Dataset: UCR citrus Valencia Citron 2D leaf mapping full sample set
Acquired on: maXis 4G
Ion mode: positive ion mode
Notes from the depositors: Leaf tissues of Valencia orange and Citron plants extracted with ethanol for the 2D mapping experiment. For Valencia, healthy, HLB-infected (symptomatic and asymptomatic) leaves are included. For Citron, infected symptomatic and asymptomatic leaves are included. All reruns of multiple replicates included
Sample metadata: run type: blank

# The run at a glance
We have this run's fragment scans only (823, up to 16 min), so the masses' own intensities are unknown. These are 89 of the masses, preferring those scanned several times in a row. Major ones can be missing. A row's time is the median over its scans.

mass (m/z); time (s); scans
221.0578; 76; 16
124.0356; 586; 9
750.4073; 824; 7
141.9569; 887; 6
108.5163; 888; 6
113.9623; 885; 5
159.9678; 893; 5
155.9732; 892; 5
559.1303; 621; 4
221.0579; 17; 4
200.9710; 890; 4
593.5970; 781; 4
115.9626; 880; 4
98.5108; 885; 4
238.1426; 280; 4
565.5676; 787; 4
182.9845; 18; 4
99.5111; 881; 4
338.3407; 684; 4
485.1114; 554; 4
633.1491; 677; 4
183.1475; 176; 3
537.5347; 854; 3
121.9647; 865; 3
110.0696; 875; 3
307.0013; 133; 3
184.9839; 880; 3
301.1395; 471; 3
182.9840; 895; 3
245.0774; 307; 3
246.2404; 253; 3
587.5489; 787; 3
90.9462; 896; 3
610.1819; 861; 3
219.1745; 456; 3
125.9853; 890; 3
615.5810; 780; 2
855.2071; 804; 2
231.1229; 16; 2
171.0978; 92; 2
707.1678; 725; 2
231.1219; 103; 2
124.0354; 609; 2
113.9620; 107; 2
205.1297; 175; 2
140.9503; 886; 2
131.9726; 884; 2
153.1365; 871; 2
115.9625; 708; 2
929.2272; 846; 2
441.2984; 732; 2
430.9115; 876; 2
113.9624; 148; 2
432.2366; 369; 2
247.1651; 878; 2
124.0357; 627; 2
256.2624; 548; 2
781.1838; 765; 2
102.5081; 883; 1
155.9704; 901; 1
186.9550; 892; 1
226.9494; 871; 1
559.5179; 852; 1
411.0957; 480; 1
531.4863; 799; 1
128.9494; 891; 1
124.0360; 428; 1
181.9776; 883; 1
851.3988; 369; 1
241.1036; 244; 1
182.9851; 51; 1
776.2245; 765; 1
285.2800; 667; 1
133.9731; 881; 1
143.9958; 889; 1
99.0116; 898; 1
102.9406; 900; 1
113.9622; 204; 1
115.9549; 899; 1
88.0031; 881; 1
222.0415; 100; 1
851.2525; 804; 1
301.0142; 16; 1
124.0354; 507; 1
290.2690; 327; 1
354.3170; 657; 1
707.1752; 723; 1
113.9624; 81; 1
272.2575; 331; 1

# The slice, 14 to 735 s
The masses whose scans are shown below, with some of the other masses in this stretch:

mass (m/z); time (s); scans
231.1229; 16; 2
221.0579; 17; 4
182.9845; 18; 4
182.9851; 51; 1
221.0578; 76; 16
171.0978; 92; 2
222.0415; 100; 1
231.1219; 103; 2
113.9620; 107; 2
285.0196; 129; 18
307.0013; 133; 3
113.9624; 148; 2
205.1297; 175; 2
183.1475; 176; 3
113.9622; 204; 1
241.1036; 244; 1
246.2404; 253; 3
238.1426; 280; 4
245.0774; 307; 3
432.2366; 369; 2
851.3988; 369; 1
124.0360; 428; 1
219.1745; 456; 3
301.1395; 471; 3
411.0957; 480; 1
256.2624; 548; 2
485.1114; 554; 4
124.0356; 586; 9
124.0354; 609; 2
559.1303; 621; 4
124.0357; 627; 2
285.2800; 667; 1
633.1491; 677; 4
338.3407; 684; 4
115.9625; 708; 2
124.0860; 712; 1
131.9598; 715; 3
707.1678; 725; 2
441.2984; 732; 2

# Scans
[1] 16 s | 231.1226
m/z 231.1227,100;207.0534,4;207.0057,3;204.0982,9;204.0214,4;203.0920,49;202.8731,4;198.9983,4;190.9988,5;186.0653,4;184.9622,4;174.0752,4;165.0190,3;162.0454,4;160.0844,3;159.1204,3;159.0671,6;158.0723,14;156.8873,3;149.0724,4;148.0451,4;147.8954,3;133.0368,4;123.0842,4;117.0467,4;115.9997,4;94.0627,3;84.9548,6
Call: Mass differences fit C2H4 to 203.0920. Candidate ion formulas, none certain: C11H19O5+ 0.09. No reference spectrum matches.

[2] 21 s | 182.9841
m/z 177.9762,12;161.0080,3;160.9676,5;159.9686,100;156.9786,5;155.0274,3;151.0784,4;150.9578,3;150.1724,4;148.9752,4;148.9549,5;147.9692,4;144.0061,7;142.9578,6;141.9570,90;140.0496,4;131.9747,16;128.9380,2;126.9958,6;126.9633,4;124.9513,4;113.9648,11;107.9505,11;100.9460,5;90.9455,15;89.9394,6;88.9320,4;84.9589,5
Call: Likely inorganic or metal-containing ion. (p = 0.80)

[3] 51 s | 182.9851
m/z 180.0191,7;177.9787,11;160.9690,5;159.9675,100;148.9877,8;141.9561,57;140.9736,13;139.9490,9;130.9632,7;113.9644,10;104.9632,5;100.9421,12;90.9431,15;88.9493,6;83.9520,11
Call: Likely inorganic or metal-containing ion. (p = 0.80)

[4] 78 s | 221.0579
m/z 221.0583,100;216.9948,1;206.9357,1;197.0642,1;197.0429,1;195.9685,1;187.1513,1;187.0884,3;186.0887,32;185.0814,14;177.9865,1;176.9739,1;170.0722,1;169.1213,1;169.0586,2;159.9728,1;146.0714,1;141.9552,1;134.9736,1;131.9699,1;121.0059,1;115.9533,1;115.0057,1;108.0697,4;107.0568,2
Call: Likely formula C10H9ClN4 ([M+H]+, ion C10H10ClN4+). A better scan would help confirm this. (p = 0.92).
Peak assignments: 221.0583 C10H10ClN4+ (precursor) | 185.0814 C10H9N4+ (loss of HCl)

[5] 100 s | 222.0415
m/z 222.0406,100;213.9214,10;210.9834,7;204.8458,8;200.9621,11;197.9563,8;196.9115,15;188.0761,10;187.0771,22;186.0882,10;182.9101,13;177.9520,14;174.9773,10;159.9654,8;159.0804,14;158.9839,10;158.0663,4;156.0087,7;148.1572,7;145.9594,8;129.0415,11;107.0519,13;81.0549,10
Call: Best ion formula, uncertain: C10H9ClN3O+. A better scan would help confirm this.

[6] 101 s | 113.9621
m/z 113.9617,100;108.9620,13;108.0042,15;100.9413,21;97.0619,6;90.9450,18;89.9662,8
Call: Likely inorganic or metal-containing ion. (p = 0.80)

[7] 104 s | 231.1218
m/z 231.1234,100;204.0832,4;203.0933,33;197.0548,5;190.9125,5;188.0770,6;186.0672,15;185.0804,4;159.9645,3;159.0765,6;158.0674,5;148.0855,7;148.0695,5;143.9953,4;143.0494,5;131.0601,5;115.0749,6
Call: Likely formula C12H14N4O ([M+H]+, ion C12H15N4O+). A better scan would help confirm this. (p = 0.75).
Peak assignments: 231.1234 C12H15N4O+ (precursor) | 203.0933 C10H11N4O+ (loss of C2H4) | 186.0672 C10H8N3O+ (loss of C2H7N) | 185.0804 C10H9N4+ (loss of C2H6O) | 148.0855 C8H10N3+ (loss of C4H5NO) | 143.0494 C10H7O+ (loss of C2H8N4) | 131.0601 C8H7N2+

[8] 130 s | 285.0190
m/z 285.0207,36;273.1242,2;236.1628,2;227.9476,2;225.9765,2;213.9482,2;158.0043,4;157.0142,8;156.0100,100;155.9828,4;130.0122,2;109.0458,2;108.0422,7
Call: [M+H]+ of C10H9ClN4O2S; best candidate, uncertain: Sulfachloropyridazine, Nc1ccc(S(=O)(=O)Nc2ccc(Cl)nn2)cc1. (p = 0.62).
Peak assignments: 285.0207 C10H10ClN4O2S+ (precursor) | 156.0100 C6H6NO2S+
Possible structures for C10H9ClN4O2S [M+H]+ (probability): Sulfachloropyridazine, Nc1ccc(S(=O)(=O)Nc2ccc(Cl)nn2)cc1: 62% | none of these: 38%

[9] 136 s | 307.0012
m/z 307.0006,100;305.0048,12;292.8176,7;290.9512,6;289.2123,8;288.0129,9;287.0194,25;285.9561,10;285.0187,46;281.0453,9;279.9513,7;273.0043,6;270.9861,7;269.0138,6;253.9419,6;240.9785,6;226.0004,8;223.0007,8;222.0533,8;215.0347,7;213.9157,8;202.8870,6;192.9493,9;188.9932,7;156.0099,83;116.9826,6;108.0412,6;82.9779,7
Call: Composition C10H9ClN4NaO2S+; not identified further. This ion alone may not settle the call.

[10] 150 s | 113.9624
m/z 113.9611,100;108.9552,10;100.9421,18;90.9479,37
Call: Likely inorganic or metal-containing ion. A better scan would help confirm this. (p = 0.68)

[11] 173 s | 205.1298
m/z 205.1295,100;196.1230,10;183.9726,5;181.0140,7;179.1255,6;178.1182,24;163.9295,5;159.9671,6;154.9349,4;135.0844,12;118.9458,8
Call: Best ion formula, uncertain: C10H18N2NaO+. A better scan would help confirm this.

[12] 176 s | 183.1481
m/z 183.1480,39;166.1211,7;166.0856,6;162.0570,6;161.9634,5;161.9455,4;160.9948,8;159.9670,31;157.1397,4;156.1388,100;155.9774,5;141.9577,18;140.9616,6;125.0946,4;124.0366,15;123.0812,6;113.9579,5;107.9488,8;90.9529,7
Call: Likely formula C10H18N2O ([M+H]+, ion C10H19N2O+). A better scan would help confirm this. (p = 0.92).
Peak assignments: 183.1480 C10H19N2O+ (precursor) | 166.1211 C10H16NO+ (loss of NH3) | 156.1388 C9H18NO+ (loss of HCN) | 123.0812 C8H11O+ (loss of C2H8N2)

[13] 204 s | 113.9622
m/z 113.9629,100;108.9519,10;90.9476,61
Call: Reads as iron adduct ion (FeC2H4NO+). A better scan would help confirm this. (p = 0.93)

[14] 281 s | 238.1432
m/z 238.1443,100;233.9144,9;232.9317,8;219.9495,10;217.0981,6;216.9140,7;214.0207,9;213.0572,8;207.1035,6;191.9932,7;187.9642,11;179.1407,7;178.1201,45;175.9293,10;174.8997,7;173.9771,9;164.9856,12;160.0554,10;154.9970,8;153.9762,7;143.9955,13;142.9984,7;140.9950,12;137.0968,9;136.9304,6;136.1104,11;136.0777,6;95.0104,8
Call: Composition C13H20NO3+; not identified further. A better scan would help confirm this. Some main peaks are unassigned, so the spectrum may be mixed.

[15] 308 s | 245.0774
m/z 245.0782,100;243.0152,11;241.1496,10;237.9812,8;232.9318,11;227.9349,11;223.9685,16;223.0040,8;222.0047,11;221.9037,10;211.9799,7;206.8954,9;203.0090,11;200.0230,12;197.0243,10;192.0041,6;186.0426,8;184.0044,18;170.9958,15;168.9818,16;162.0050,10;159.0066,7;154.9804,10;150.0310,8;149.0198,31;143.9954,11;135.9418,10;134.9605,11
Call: Best ion formula, uncertain: C12H14NaO4+. A better scan would help confirm this. Some main peaks are unassigned, so the spectrum may be mixed.

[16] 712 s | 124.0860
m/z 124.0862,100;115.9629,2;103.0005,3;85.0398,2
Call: Best ion formula, uncertain: C6H10N3+. A better scan would help confirm this.

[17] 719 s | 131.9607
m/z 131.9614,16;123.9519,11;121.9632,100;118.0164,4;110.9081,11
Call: Likely inorganic or metal-containing ion. A better scan would help confirm this. (p = 0.76)

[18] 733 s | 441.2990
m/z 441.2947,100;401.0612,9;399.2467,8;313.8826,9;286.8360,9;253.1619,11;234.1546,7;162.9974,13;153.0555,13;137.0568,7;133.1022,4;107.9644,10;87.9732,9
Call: Best ion formula, uncertain: C26H42NaO4+. This ion alone may not settle the call.

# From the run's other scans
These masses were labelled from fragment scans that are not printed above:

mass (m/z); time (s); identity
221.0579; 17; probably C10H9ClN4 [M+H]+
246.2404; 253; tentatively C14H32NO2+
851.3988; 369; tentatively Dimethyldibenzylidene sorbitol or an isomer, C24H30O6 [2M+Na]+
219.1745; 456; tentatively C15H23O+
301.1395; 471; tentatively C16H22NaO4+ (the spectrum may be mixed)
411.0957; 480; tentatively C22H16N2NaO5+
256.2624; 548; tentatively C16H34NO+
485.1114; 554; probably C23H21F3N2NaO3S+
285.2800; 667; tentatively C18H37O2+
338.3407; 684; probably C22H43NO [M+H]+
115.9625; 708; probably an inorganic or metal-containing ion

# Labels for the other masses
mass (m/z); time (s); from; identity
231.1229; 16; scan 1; no label
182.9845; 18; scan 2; probably an inorganic or metal-containing ion
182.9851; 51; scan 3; probably an inorganic or metal-containing ion
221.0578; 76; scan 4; probably C10H9ClN4 [M+H]+
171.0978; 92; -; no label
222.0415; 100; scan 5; tentatively C10H9ClN3O+
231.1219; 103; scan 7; probably C12H14N4O [M+H]+
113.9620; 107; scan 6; probably an inorganic or metal-containing ion
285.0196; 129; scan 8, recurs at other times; tentatively Sulfachloropyridazine, C10H9ClN4O2S [M+H]+, often an added standard (perhaps background, or a peak's tail)
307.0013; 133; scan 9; probably C10H9ClN4NaO2S+
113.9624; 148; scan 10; probably an inorganic or metal-containing ion
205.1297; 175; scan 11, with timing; probably [M+Na]+ of the molecule that gives 183.1475 (C10H18N2O)
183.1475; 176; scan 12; probably C10H18N2O [M+H]+
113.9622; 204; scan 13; probably an iron adduct ion
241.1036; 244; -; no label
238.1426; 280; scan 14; probably C13H20NO3+ (the spectrum may be mixed)
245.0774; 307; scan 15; tentatively C12H14NaO4+ (the spectrum may be mixed)
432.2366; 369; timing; probably [M+NH4]+ of the molecule that gives 851.3988 (tentatively Dimethyldibenzylidene sorbitol or an isomer)
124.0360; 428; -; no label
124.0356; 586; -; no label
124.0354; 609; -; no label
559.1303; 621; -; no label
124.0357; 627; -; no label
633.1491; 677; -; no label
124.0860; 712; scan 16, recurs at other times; tentatively C6H10N3+ (perhaps background, or a peak's tail)
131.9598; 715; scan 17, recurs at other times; probably an inorganic or metal-containing ion (perhaps background, or a peak's tail)
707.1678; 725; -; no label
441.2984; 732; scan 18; tentatively C26H42NaO4+

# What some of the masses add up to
- At 176 s, 2 masses probably come from one molecule, C10H18N2O: 183.1475 [M+H]+ and 205.1297 [M+Na]+.
- At 369 s, 2 masses probably come from one molecule, tentatively Dimethyldibenzylidene sorbitol or an isomer (C24H30O6): 851.3988 [2M+Na]+ and 432.2366 [M+NH4]+.